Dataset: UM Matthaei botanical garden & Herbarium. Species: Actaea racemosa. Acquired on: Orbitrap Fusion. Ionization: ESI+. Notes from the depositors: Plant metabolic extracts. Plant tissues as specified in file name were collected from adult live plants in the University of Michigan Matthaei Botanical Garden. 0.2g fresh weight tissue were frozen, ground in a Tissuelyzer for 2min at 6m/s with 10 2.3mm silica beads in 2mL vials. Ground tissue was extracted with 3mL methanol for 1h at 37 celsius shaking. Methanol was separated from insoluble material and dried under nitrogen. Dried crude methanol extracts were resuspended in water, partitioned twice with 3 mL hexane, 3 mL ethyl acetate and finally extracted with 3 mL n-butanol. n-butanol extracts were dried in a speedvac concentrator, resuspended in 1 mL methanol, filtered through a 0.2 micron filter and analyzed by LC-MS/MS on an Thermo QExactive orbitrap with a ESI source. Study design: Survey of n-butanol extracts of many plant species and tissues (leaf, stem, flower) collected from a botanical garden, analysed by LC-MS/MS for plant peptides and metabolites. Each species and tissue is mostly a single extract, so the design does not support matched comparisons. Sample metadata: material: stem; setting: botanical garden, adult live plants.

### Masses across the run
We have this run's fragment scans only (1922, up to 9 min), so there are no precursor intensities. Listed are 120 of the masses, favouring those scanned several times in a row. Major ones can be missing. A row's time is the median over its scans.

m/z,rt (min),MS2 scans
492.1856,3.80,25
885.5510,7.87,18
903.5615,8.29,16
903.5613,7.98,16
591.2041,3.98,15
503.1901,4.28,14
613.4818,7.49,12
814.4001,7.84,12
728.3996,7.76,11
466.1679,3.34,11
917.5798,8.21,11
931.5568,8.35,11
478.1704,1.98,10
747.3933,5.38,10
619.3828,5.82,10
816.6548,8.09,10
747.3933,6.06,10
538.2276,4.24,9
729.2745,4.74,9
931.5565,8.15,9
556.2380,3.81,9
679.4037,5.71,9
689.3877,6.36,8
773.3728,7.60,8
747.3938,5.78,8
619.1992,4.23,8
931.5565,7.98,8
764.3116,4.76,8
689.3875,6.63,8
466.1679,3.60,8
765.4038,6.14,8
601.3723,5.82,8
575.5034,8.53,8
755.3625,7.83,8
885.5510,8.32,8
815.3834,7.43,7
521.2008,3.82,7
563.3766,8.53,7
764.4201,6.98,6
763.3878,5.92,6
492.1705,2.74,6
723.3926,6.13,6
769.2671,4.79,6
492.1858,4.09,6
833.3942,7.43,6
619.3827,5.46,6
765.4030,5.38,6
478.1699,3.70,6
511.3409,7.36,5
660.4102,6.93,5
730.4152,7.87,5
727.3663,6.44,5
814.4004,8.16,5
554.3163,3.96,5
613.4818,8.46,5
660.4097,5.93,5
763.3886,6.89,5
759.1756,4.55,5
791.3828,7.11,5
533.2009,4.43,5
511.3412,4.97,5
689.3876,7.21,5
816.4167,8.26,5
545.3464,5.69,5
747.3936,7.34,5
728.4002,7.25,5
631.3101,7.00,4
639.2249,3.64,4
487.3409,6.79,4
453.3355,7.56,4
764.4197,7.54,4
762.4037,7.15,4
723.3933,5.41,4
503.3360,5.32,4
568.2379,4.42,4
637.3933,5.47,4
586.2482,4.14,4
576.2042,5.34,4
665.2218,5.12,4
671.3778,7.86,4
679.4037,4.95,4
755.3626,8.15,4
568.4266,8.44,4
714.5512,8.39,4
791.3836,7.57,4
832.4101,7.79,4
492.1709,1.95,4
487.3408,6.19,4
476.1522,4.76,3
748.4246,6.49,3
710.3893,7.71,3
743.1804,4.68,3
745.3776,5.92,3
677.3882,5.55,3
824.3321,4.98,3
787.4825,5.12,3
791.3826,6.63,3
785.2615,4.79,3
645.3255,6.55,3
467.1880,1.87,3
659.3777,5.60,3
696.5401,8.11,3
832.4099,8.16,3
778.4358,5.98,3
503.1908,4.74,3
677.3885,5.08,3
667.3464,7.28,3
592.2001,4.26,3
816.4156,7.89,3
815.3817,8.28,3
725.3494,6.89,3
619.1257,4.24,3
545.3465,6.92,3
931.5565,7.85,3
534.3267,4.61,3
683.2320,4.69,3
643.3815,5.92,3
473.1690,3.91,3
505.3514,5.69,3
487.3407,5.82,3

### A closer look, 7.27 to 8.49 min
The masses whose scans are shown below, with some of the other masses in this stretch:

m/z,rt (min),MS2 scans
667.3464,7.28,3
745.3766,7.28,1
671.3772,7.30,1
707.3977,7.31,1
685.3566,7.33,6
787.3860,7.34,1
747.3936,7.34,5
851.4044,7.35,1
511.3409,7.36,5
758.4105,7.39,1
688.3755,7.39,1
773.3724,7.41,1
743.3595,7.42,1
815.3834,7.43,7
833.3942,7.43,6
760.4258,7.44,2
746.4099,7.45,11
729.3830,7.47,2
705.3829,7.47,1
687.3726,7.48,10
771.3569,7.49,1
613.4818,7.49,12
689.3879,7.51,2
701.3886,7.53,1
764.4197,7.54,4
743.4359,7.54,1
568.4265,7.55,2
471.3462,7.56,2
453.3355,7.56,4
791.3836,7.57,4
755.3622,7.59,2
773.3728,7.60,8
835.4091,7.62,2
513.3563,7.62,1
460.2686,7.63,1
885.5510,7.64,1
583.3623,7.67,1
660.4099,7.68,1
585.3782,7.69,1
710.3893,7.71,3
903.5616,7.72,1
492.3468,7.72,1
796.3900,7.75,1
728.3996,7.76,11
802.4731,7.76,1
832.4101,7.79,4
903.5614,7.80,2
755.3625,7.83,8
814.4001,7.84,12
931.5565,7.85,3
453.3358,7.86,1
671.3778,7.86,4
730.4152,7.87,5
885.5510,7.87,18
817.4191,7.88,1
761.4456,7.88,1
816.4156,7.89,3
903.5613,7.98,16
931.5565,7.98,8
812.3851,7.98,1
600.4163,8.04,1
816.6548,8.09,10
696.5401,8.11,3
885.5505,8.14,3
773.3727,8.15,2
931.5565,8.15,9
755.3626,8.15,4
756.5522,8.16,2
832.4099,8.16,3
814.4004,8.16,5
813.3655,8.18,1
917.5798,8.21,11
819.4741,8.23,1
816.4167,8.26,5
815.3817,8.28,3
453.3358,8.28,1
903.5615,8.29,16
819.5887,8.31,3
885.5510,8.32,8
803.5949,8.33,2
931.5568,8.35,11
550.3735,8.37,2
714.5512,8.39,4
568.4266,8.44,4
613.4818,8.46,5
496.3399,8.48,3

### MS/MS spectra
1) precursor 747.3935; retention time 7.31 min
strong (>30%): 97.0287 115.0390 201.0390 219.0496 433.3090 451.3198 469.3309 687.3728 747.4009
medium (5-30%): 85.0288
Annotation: Ion C40H59O13+, likely [M+H]+ of C40H58O13; structure open. (p = 0.90).
Peak formulas, by exact mass: m/z 85.0288 C4H5O2+; m/z 97.0287 C5H5O2+; m/z 115.0390 C5H7O3+; m/z 201.0390 C8H9O6+; m/z 219.0496 C8H11O7+; m/z 433.3090 C30H41O2+; m/z 451.3198 C30H43O3+; m/z 469.3309 C30H45O4+; m/z 687.3728 C38H55O11+ (loss of C2H4O2); m/z 747.4009 C40H59O13+ precursor

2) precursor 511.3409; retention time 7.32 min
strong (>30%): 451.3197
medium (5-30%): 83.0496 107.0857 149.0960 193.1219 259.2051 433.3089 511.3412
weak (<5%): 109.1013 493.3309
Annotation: The ion is C32H47O5+. A better scan would help confirm this. (p = 0.97).
Peak formulas, by exact mass: m/z 83.0496 C5H7O+; m/z 107.0857 C8H11+; m/z 109.1013 C8H13+; m/z 149.0960 C10H13O+; m/z 193.1219 C12H17O2+; m/z 259.2051 C18H27O+; m/z 433.3089 C30H41O2+ (loss of C2H6O3); m/z 451.3197 C30H43O3+ (loss of C2H4O2); m/z 493.3309 C32H45O4+ (loss of H2O); m/z 511.3412 C32H47O5+ precursor

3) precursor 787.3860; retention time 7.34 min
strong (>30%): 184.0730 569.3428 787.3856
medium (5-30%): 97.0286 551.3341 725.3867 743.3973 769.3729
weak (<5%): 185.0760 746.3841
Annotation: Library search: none. Formula: undetermined. Mass differences fit CO2 to 743.3973. Low-mass fragments fit 97.0286 C5H5O2+.

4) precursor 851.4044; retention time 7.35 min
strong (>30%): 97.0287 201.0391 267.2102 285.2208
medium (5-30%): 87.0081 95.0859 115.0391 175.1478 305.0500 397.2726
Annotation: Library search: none. Formula: undetermined. Low-mass fragments fit 115.0391 C5H7O3+, 97.0287 C5H5O2+, 95.0859 C7H11+, 87.0081 C3H3O3+.

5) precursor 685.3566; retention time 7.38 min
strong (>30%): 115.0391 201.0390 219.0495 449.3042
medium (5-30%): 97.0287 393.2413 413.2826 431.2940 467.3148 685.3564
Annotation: Tentative composition C36H54NaO11+. A better scan would help confirm this. (p = 0.55).
Peak formulas, by exact mass: m/z 97.0287 C5H5O2+; m/z 115.0391 C5H7O3+; m/z 201.0390 C8H9O6+; m/z 219.0495 C8H11O7+; m/z 413.2826 C28H38NaO+; m/z 685.3564 C36H54NaO11+ precursor

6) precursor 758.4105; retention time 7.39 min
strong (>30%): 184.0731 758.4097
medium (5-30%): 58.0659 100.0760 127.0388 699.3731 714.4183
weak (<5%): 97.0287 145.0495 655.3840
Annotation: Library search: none. Ranked ion formulas (unconfirmed): C41H60NO12+, score 0.44. Low-mass fragments fit 100.0760 C5H10NO+, 58.0659 C3H8N+.

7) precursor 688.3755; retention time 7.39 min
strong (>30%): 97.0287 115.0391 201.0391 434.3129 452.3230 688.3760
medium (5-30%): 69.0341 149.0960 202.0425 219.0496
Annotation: Tentative composition C38H55O11+. The selected precursor is its M+1 isotope peak. (p = 0.73)

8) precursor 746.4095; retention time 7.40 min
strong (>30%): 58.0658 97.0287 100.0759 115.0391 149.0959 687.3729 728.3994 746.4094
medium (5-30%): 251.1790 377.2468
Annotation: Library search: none. Ranked ion formulas (unconfirmed): C33H65NO15P+, score 0.56; C40H60NO12+, score 0.37. Assuming C33H65NO15P+: peaks explained: 728.3994 C33H63NO14P+, 687.3729 C31H60O14P+, 251.1790 C19H23+, 149.0959 C10H13O+, 115.0391 C5H7O3+, 100.0759 C5H10NO+, 97.0287 C5H5O2+, 58.0658 C3H8N+. Mass differences fit H2O to 728.3994.

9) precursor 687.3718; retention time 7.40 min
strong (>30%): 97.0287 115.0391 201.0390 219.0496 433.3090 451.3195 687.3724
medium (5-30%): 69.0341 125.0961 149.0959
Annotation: Tentative composition C38H55O11+. (p = 0.76).
Peak formulas, by exact mass: m/z 69.0341 C4H5O+; m/z 97.0287 C5H5O2+; m/z 115.0391 C5H7O3+; m/z 149.0959 C10H13O+; m/z 201.0390 C8H9O6+; m/z 219.0496 C8H11O7+; m/z 433.3090 C30H41O2+; m/z 451.3195 C30H43O3+; m/z 687.3724 C38H55O11+ precursor

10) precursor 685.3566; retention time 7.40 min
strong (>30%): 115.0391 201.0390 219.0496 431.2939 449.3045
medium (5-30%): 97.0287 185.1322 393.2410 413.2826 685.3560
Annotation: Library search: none. Ranked ion formulas (unconfirmed): C38H53O11+, score 0.75. Top candidate: [M+H]+ of C38H52O11. Assuming C38H53O11+: assigned product ions: 449.3045 C30H41O3+, 431.2939 C30H39O2+, 413.2826 C30H37O+, 393.2410 C26H33O3+, 219.0496 C8H11O7+, 201.0390 C8H9O6+, 185.1322 C14H17+, 115.0391 C5H7O3+, 97.0287 C5H5O2+.

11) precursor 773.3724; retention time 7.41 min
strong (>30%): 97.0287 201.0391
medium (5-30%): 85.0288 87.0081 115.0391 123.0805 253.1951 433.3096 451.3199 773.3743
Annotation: Tentative composition C39H58NaO14+. This ion alone may not settle the call. (p = 0.71).
Peak formulas, by exact mass: m/z 85.0288 C4H5O2+; m/z 87.0081 C3H3O3+; m/z 97.0287 C5H5O2+; m/z 115.0391 C5H7O3+; m/z 123.0805 C8H11O+; m/z 201.0391 C8H9O6+; m/z 253.1951 C19H25+; m/z 773.3743 C39H58NaO14+ precursor

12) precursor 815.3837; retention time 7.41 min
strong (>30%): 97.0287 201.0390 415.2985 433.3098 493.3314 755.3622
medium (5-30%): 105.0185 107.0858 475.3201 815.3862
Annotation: Tentative composition C41H60NaO15+. This ion alone may not settle the call. (p = 0.84).
Peak formulas, by exact mass: m/z 97.0287 C5H5O2+; m/z 105.0185 C3H5O4+; m/z 107.0858 C8H11+; m/z 201.0390 C8H9O6+; m/z 755.3622 C39H56NaO13+ (loss of C2H4O2); m/z 815.3862 C41H60NaO15+ precursor

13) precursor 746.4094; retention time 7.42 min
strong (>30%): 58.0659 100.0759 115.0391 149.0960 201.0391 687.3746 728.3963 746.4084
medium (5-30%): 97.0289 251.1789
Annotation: Tentative composition C40H60NO12+. This ion alone may not settle the call. (p = 0.58).
Peak formulas, by exact mass: m/z 97.0289 C5H5O2+; m/z 115.0391 C5H7O3+; m/z 149.0960 C10H13O+; m/z 201.0391 C8H9O6+; m/z 251.1789 C19H23+; m/z 687.3746 C38H55O11+ (loss of C2H5NO); m/z 746.4084 C40H60NO12+ precursor

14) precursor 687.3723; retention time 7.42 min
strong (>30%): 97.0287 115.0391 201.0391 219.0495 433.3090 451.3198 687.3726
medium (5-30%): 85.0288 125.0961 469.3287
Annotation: Tentative composition C38H55O11+. (p = 0.76).
Peak formulas, by exact mass: m/z 85.0288 C4H5O2+; m/z 97.0287 C5H5O2+; m/z 115.0391 C5H7O3+; m/z 201.0391 C8H9O6+; m/z 219.0495 C8H11O7+; m/z 433.3090 C30H41O2+; m/z 451.3198 C30H43O3+; m/z 687.3726 C38H55O11+ precursor

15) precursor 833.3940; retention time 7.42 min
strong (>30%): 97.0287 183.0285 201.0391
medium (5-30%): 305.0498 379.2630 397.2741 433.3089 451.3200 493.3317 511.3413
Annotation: Ion C43H61O16+, likely [M+H]+ of C43H60O16; structure open. (p = 0.85).
Peak formulas, by exact mass: m/z 97.0287 C5H5O2+; m/z 183.0285 C8H7O5+; m/z 201.0391 C8H9O6+; m/z 305.0498 C11H13O10+; m/z 379.2630 C26H35O2+; m/z 397.2741 C26H37O3+; m/z 433.3089 C30H41O2+; m/z 451.3200 C30H43O3+; m/z 493.3317 C32H45O4+; m/z 511.3413 C32H47O5+

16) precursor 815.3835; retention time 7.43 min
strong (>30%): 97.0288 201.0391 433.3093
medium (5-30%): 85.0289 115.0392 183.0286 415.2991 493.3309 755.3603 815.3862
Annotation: Elutes with scan 15, and together they fit one molecule, C43H60O16, as [M+H]+ there and [M+H-H2O]+ here. Going by this scan only: Tentative composition C41H60NaO15+. This ion alone may not settle the call. (p = 0.74).
Peak formulas, by exact mass: m/z 85.0289 C4H5O2+; m/z 97.0288 C5H5O2+; m/z 115.0392 C5H7O3+; m/z 183.0286 C8H7O5+; m/z 201.0391 C8H9O6+; m/z 755.3603 C39H56NaO13+ (loss of C2H4O2); m/z 815.3862 C41H60NaO15+ precursor

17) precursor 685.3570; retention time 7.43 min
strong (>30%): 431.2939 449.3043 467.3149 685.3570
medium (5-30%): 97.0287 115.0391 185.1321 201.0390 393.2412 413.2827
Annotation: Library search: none. Ranked ion formulas (unconfirmed): C38H53O11+, score 0.81. Top candidate: [M+H]+ of C38H52O11. Assuming C38H53O11+: assigned product ions: 467.3149 C30H43O4+, 449.3043 C30H41O3+, 431.2939 C30H39O2+, 413.2827 C30H37O+, 393.2412 C26H33O3+, 201.0390 C8H9O6+, 185.1321 C14H17+, 115.0391 C5H7O3+, 97.0287 C5H5O2+.

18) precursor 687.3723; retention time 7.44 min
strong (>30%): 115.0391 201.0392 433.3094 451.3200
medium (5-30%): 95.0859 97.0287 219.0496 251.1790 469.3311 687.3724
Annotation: Tentative composition C38H55O11+. (p = 0.76).
Peak formulas, by exact mass: m/z 95.0859 C7H11+; m/z 97.0287 C5H5O2+; m/z 115.0391 C5H7O3+; m/z 201.0392 C8H9O6+; m/z 219.0496 C8H11O7+; m/z 251.1790 C19H23+; m/z 433.3094 C30H41O2+; m/z 451.3200 C30H43O3+; m/z 469.3311 C30H45O4+; m/z 687.3724 C38H55O11+ precursor

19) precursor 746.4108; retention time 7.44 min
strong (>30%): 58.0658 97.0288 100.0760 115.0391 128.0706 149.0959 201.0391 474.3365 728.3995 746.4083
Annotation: Tentative composition C40H60NO12+. This ion alone may not settle the call. (p = 0.67).
Peak formulas, by exact mass: m/z 97.0288 C5H5O2+; m/z 115.0391 C5H7O3+; m/z 149.0959 C10H13O+; m/z 201.0391 C8H9O6+; m/z 474.3365 C32H44NO2+; m/z 728.3995 C40H58NO11+ (loss of H2O); m/z 746.4083 C40H60NO12+ precursor

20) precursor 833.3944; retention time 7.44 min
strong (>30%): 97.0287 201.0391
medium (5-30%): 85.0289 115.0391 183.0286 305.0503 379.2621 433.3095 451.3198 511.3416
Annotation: Ion C43H61O16+, likely [M+H]+ of C43H60O16; structure open. (p = 0.85).
Peak formulas, by exact mass: m/z 85.0289 C4H5O2+; m/z 97.0287 C5H5O2+; m/z 115.0391 C5H7O3+; m/z 183.0286 C8H7O5+; m/z 201.0391 C8H9O6+; m/z 305.0503 C11H13O10+; m/z 379.2621 C26H35O2+; m/z 433.3095 C30H41O2+; m/z 451.3198 C30H43O3+; m/z 511.3416 C32H47O5+

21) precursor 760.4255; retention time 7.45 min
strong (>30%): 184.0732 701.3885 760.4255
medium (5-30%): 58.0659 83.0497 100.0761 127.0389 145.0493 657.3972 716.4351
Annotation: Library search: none. Formula: undetermined. Mass differences fit CO2 to 716.4351. Low-mass fragments fit 100.0761 C5H10NO+, 83.0497 C5H7O+, 58.0659 C3H8N+.

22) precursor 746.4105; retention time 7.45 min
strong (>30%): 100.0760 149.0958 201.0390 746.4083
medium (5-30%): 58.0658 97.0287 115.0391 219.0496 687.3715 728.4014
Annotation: Tentative composition C40H60NO12+. This ion alone may not settle the call. (p = 0.72).
Peak formulas, by exact mass: m/z 97.0287 C5H5O2+; m/z 115.0391 C5H7O3+; m/z 149.0958 C10H13O+; m/z 201.0390 C8H9O6+; m/z 219.0496 C8H11O7+; m/z 687.3715 C38H55O11+ (loss of C2H5NO); m/z 728.4014 C40H58NO11+ (loss of H2O); m/z 746.4083 C40H60NO12+ precursor

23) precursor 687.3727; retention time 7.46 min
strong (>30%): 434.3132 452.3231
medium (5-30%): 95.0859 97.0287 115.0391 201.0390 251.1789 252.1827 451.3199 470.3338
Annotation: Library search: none. Formula: undetermined. Low-mass fragments fit 115.0391 C5H7O3+, 97.0287 C5H5O2+, 95.0859 C7H11+.

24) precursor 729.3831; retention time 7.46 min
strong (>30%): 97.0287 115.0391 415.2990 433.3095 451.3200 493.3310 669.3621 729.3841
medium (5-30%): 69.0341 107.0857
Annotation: Tentative composition C40H57O12+. (p = 0.79).
Peak formulas, by exact mass: m/z 69.0341 C4H5O+; m/z 97.0287 C5H5O2+; m/z 107.0857 C8H11+; m/z 115.0391 C5H7O3+; m/z 415.2990 C30H39O+; m/z 433.3095 C30H41O2+; m/z 451.3200 C30H43O3+; m/z 493.3310 C32H45O4+; m/z 669.3621 C38H53O10+ (loss of C2H4O2); m/z 729.3841 C40H57O12+ precursor

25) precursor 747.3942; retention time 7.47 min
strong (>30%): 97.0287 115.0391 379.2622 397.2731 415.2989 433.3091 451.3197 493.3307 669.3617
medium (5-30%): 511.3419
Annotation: Ion C40H59O13+, likely [M+H]+ of C40H58O13; structure open. (p = 0.85).
Peak formulas, by exact mass: m/z 97.0287 C5H5O2+; m/z 115.0391 C5H7O3+; m/z 379.2622 C26H35O2+; m/z 397.2731 C26H37O3+; m/z 415.2989 C30H39O+; m/z 433.3091 C30H41O2+; m/z 451.3197 C30H43O3+; m/z 493.3307 C32H45O4+; m/z 511.3419 C32H47O5+; m/z 669.3617 C38H53O10+ (loss of C2H6O3)

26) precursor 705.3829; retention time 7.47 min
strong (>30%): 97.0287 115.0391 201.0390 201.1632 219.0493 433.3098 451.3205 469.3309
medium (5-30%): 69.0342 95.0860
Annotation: Tentative composition C38H57O12+. (p = 0.76).
Peak formulas, by exact mass: m/z 69.0342 C4H5O+; m/z 95.0860 C7H11+; m/z 97.0287 C5H5O2+; m/z 115.0391 C5H7O3+; m/z 201.0390 C8H9O6+; m/z 201.1632 C15H21+; m/z 219.0493 C8H11O7+; m/z 433.3098 C30H41O2+; m/z 451.3205 C30H43O3+; m/z 469.3309 C30H45O4+

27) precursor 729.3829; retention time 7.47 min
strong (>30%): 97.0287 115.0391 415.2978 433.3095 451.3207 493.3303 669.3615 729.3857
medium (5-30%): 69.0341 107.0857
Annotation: Tentative composition C40H57O12+. (p = 0.79).
Peak formulas, by exact mass: m/z 69.0341 C4H5O+; m/z 97.0287 C5H5O2+; m/z 107.0857 C8H11+; m/z 115.0391 C5H7O3+; m/z 415.2978 C30H39O+; m/z 433.3095 C30H41O2+; m/z 451.3207 C30H43O3+; m/z 493.3303 C32H45O4+; m/z 669.3615 C38H53O10+ (loss of C2H4O2); m/z 729.3857 C40H57O12+ precursor

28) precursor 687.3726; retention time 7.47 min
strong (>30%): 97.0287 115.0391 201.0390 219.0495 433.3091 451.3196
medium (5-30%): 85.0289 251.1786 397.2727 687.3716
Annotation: Tentative composition C38H55O11+. (p = 0.76).
Peak formulas, by exact mass: m/z 85.0289 C4H5O2+; m/z 97.0287 C5H5O2+; m/z 115.0391 C5H7O3+; m/z 201.0390 C8H9O6+; m/z 219.0495 C8H11O7+; m/z 251.1786 C19H23+; m/z 397.2727 C26H37O3+; m/z 433.3091 C30H41O2+; m/z 451.3196 C30H43O3+; m/z 687.3716 C38H55O11+ precursor

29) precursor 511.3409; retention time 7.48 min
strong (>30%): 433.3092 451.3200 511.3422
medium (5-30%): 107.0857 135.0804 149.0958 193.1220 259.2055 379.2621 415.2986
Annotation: The ion is C32H47O5+. A better scan would help confirm this. (p = 0.94).
Peak formulas, by exact mass: m/z 107.0857 C8H11+; m/z 135.0804 C9H11O+; m/z 149.0958 C10H13O+; m/z 193.1220 C12H17O2+; m/z 259.2055 C18H27O+; m/z 379.2621 C26H35O2+; m/z 415.2986 C30H39O+; m/z 433.3092 C30H41O2+ (loss of C2H6O3); m/z 451.3200 C30H43O3+ (loss of C2H4O2); m/z 511.3422 C32H47O5+ precursor

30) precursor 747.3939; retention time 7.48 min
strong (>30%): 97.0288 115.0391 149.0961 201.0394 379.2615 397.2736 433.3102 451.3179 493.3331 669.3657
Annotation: Ion C40H59O13+, likely [M+H]+ of C40H58O13; structure open. (p = 0.82). Class: Steroids and steroid derivatives.
Peak formulas, by exact mass: m/z 97.0288 C5H5O2+; m/z 115.0391 C5H7O3+; m/z 149.0961 C10H13O+; m/z 201.0394 C8H9O6+; m/z 397.2736 C26H37O3+; m/z 433.3102 C30H41O2+; m/z 493.3331 C32H45O4+; m/z 669.3657 C38H53O10+ (loss of C2H6O3)

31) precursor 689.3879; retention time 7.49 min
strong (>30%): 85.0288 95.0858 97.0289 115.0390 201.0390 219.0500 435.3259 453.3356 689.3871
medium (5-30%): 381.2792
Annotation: Tentative composition C38H57O11+. (p = 0.51).
Peak formulas, by exact mass: m/z 85.0288 C4H5O2+; m/z 95.0858 C7H11+; m/z 97.0289 C5H5O2+; m/z 115.0390 C5H7O3+; m/z 201.0390 C8H9O6+; m/z 219.0500 C8H11O7+; m/z 381.2792 C26H37O2+; m/z 435.3259 C30H43O2+; m/z 453.3356 C30H45O3+; m/z 689.3871 C38H57O11+ precursor

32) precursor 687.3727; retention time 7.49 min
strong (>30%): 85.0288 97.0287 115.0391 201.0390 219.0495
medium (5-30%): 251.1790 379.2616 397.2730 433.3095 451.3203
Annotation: Tentative composition C38H55O11+. (p = 0.76).
Peak formulas, by exact mass: m/z 85.0288 C4H5O2+; m/z 97.0287 C5H5O2+; m/z 115.0391 C5H7O3+; m/z 201.0390 C8H9O6+; m/z 219.0495 C8H11O7+; m/z 251.1790 C19H23+; m/z 379.2616 C26H35O2+; m/z 397.2730 C26H37O3+; m/z 433.3095 C30H41O2+; m/z 451.3203 C30H43O3+

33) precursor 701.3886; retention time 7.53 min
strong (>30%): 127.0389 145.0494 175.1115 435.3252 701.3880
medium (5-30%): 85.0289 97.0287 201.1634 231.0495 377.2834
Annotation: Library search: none. Ranked ion formulas (unconfirmed): C39H57O11+, score 0.63; C32H62O14P+, score 0.14. Top candidate: [M+H]+ of C39H56O11. Assuming C39H57O11+: fragment formulas: 435.3252 C30H43O2+, 377.2834 C27H37O+, 231.0495 C9H11O7+, 201.1634 C15H21+, 175.1115 C12H15O+, 145.0494 C6H9O4+, 127.0389 C6H7O3+, 97.0287 C5H5O2+, 85.0289 C4H5O2+. Mass differences fit C12H20O10 to 377.2834.

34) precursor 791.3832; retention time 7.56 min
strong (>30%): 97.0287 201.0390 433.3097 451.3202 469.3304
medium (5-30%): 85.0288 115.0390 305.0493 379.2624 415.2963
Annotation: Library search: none. Formula: undetermined. Low-mass fragments fit 115.0390 C5H7O3+, 97.0287 C5H5O2+, 85.0288 C4H5O2+.

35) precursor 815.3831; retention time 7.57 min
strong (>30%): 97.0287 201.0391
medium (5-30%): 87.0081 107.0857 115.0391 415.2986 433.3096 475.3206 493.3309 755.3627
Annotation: Elutes with scan 15, and together they fit one molecule, C43H60O16, as [M+H]+ there and [M+H-H2O]+ here. That would make the ion C43H59O15+.
Peak formulas, by exact mass: m/z 87.0081 C3H3O3+; m/z 97.0287 C5H5O2+; m/z 107.0857 C8H11+; m/z 115.0391 C5H7O3+; m/z 201.0391 C8H9O6+; m/z 415.2986 C30H39O+; m/z 433.3096 C30H41O2+; m/z 475.3206 C32H43O3+; m/z 493.3309 C32H45O4+; m/z 755.3627 C41H55O13+ (loss of C2H4O2)

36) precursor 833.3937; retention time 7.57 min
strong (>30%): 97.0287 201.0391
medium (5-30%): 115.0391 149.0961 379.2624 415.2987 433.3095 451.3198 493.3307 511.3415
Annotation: Ion C43H61O16+, likely [M+H]+ of C43H60O16; structure open. (p = 0.85).
Peak formulas, by exact mass: m/z 97.0287 C5H5O2+; m/z 115.0391 C5H7O3+; m/z 149.0961 C10H13O+; m/z 201.0391 C8H9O6+; m/z 379.2624 C26H35O2+; m/z 415.2987 C30H39O+; m/z 433.3095 C30H41O2+; m/z 451.3198 C30H43O3+; m/z 493.3307 C32H45O4+; m/z 511.3415 C32H47O5+

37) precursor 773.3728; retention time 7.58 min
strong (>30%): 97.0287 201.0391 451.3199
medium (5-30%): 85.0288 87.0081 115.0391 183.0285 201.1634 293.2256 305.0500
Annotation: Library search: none. Formula: undetermined. Low-mass fragments fit 115.0391 C5H7O3+, 97.0287 C5H5O2+, 87.0081 C3H3O3+, 85.0288 C4H5O2+.

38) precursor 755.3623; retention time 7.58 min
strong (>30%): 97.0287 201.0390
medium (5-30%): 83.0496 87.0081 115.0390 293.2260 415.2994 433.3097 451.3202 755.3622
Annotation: Tentative composition C39H56NaO13+. This ion alone may not settle the call. (p = 0.69).
Peak formulas, by exact mass: m/z 83.0496 C5H7O+; m/z 87.0081 C3H3O3+; m/z 97.0287 C5H5O2+; m/z 115.0390 C5H7O3+; m/z 201.0390 C8H9O6+; m/z 293.2260 C22H29+; m/z 755.3622 C39H56NaO13+ precursor

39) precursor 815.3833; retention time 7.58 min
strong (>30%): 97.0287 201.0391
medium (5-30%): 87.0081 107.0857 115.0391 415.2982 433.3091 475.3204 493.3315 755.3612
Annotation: Comes out with scan 15, and the two masses fit one molecule, C43H60O16, as [M+H]+ there and [M+H-H2O]+ here. So this ion is probably C43H59O15+.
Peak formulas, by exact mass: m/z 87.0081 C3H3O3+; m/z 97.0287 C5H5O2+; m/z 107.0857 C8H11+; m/z 115.0391 C5H7O3+; m/z 201.0391 C8H9O6+; m/z 415.2982 C30H39O+; m/z 433.3091 C30H41O2+; m/z 475.3204 C32H43O3+; m/z 493.3315 C32H45O4+; m/z 755.3612 C41H55O13+ (loss of C2H4O2)

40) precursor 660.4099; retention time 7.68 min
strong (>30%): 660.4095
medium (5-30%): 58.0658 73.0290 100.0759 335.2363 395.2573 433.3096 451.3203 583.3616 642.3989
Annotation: Tentative composition C37H58NO9+. (p = 0.75).
Peak formulas, by exact mass: m/z 58.0658 C3H8N+; m/z 73.0290 C3H5O2+; m/z 100.0759 C5H10NO+; m/z 335.2363 C24H31O+; m/z 395.2573 C26H35O3+; m/z 433.3096 C30H41O2+; m/z 451.3203 C30H43O3+; m/z 583.3616 C35H51O7+ (loss of C2H7NO2); m/z 642.3989 C37H56NO8+ (loss of H2O); m/z 660.4095 C37H58NO9+ precursor

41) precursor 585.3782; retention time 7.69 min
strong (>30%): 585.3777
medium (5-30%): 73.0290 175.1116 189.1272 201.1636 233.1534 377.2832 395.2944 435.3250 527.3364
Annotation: The ion is C35H53O7+. (p = 0.94).
Peak formulas, by exact mass: m/z 73.0290 C3H5O2+; m/z 175.1116 C12H15O+; m/z 189.1272 C13H17O+; m/z 201.1636 C15H21+; m/z 233.1534 C15H21O2+; m/z 377.2832 C27H37O+; m/z 395.2944 C27H39O2+; m/z 435.3250 C30H43O2+; m/z 527.3364 C32H47O6+ (loss of C3H6O); m/z 585.3777 C35H53O7+ precursor

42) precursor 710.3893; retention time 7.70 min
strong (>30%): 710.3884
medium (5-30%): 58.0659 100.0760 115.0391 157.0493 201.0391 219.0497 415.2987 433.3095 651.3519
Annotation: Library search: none. Ranked ion formulas (unconfirmed): C40H56NO10+, score 0.43; C33H61NO13P+, score 0.15. Low-mass fragments fit 115.0391 C5H7O3+, 100.0760 C5H10NO+, 58.0659 C3H8N+.

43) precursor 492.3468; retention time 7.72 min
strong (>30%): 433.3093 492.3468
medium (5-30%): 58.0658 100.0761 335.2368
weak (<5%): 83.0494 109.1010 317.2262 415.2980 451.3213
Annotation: Tentative composition C32H46NO3+. (p = 0.56).
Peak formulas, by exact mass: m/z 58.0658 C3H8N+; m/z 83.0494 C5H7O+; m/z 100.0761 C5H10NO+; m/z 109.1010 C8H13+; m/z 317.2262 C24H29+; m/z 335.2368 C24H31O+; m/z 415.2980 C30H39O+ (loss of C2H7NO2); m/z 433.3093 C30H41O2+ (loss of C2H5NO); m/z 451.3213 C30H43O3+ (loss of C2H3N); m/z 492.3468 C32H46NO3+ precursor

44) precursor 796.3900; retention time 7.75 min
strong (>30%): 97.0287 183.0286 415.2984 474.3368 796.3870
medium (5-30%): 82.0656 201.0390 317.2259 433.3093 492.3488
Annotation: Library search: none. Formula: undetermined. Low-mass fragments fit 97.0287 C5H5O2+, 82.0656 C5H8N+.

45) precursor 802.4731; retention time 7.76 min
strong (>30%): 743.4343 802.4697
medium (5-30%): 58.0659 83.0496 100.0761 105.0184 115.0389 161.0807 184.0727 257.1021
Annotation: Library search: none. Formula: undetermined. Low-mass fragments fit 115.0389 C5H7O3+, 105.0184 C3H5O4+, 100.0761 C5H10NO+, 83.0496 C5H7O+, 58.0659 C3H8N+.

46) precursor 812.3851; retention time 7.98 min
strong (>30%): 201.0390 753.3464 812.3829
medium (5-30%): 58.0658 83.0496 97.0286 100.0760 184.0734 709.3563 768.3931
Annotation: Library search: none. Formula: undetermined. Mass differences fit CO2 to 768.3931. Low-mass fragments fit 100.0760 C5H10NO+, 97.0286 C5H5O2+, 83.0496 C5H7O+, 58.0658 C3H8N+.

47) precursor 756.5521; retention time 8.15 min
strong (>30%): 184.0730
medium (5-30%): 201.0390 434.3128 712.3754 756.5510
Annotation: Level 3: PC 34:3 | C42H78NO8P | [M+H]+.
Peak formulas, by exact mass: m/z 184.0730 C5H15NO4P+; m/z 756.5510 C42H79NO8P+ precursor

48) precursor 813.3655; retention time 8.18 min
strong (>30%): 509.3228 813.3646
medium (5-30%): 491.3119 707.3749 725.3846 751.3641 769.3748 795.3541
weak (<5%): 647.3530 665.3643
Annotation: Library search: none. Formula: undetermined. Mass differences fit H2O to 795.3541, CO2 to 769.3748.

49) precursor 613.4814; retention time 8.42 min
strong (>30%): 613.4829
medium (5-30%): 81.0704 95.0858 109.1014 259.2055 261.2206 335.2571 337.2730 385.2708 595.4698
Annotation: The ion is C39H65O5+. (p = 1.00). Class: Glycerolipids.
Peak formulas, by exact mass: m/z 81.0704 C6H9+; m/z 95.0858 C7H11+; m/z 109.1014 C8H13+; m/z 259.2055 C18H27O+; m/z 261.2206 C18H29O+; m/z 335.2571 C21H35O3+; m/z 337.2730 C21H37O3+; m/z 595.4698 C39H63O4+ (loss of H2O); m/z 613.4829 C39H65O5+ precursor

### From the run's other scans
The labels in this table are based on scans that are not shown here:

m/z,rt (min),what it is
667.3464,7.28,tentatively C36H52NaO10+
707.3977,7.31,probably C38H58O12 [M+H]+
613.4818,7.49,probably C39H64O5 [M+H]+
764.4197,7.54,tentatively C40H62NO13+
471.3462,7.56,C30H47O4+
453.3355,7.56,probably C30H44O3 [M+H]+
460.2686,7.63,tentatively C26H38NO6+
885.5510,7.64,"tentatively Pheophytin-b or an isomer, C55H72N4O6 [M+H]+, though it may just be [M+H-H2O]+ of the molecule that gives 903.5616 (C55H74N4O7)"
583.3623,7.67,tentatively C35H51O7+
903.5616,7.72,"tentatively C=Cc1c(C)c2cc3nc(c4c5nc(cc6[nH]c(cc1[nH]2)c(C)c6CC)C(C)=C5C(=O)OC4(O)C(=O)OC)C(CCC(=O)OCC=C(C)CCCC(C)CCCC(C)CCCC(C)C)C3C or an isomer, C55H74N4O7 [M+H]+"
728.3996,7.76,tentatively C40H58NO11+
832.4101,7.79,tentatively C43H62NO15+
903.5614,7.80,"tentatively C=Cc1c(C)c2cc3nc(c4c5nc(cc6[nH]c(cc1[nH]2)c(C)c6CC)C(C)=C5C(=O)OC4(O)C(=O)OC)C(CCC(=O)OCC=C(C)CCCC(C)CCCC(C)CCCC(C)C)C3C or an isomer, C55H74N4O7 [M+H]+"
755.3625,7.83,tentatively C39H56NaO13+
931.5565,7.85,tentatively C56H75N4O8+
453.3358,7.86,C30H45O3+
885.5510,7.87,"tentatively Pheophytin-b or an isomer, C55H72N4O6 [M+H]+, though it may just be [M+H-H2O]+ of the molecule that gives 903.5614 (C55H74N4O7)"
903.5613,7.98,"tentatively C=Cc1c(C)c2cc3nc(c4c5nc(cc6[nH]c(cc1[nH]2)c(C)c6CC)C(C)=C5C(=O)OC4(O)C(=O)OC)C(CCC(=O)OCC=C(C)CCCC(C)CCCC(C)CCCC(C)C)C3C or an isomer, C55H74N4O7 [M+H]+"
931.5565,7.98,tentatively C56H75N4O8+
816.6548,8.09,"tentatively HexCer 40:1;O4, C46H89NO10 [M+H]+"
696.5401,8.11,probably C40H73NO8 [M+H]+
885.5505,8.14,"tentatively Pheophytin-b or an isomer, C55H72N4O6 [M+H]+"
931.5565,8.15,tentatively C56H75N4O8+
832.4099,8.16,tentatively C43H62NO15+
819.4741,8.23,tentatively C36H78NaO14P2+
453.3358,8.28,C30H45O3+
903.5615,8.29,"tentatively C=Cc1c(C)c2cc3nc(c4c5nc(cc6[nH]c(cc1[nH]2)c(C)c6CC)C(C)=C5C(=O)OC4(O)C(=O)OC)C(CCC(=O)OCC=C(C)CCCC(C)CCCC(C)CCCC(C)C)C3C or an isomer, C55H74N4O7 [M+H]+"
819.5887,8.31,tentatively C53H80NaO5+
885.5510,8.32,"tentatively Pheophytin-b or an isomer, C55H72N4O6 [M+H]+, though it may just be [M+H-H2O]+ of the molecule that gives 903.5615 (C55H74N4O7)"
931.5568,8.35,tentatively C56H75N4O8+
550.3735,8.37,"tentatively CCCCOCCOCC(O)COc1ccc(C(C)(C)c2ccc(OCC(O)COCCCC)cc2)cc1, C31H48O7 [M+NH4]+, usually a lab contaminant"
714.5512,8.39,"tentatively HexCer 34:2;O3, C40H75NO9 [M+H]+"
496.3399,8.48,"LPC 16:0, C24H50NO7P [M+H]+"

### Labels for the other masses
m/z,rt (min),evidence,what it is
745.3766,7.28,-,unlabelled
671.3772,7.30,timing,probably [M+H-2H2O]+ of the molecule that gives 707.3977 (C38H58O12)
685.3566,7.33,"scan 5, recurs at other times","tentatively C36H54NaO11+ (perhaps background, or a peak's tail)"
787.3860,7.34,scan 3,unlabelled
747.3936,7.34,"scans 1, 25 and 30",probably C40H58O13 [M+H]+
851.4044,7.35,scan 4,unlabelled
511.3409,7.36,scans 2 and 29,probably C32H47O5+
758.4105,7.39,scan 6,unlabelled
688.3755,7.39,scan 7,perhaps an isotope peak of C38H55O11+
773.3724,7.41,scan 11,tentatively C39H58NaO14+
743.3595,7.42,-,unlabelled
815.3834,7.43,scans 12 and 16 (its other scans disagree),tentatively C41H60NaO15+
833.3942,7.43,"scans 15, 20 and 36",probably C43H60O16 [M+H]+
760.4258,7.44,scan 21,unlabelled
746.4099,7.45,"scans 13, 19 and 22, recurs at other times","tentatively C40H60NO12+ (perhaps background, or a peak's tail)"
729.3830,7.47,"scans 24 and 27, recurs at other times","tentatively C40H57O12+ (perhaps background, or a peak's tail)"
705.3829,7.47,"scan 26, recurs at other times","tentatively C38H57O12+ (perhaps background, or a peak's tail)"
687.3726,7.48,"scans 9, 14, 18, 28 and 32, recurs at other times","tentatively C38H55O11+ (perhaps background, or a peak's tail)"
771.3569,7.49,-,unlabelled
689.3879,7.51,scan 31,tentatively C38H57O11+
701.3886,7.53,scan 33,unlabelled
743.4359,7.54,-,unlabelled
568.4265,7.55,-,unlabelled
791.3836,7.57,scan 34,unlabelled
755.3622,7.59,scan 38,tentatively C39H56NaO13+
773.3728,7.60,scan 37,unlabelled
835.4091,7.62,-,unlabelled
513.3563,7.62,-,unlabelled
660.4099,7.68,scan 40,tentatively C37H58NO9+
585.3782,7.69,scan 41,C35H53O7+
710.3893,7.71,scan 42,unlabelled
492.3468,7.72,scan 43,tentatively C32H46NO3+
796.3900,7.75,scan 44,unlabelled
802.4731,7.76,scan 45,unlabelled
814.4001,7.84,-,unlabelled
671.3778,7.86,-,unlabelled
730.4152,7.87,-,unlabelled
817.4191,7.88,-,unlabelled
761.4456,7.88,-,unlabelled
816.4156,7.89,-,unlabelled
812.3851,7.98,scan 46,unlabelled
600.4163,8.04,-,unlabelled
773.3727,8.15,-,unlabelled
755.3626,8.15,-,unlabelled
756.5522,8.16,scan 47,"PC 34:3, C42H78NO8P [M+H]+"
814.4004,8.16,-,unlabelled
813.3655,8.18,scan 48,unlabelled
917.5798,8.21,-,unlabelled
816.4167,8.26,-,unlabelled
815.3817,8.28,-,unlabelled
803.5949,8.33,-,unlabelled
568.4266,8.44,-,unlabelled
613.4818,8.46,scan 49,C39H65O5+

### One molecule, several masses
- At 7.31 min, 2 masses probably come from one molecule, C38H58O12: 707.3977 [M+H]+ and 671.3772 [M+H-2H2O]+.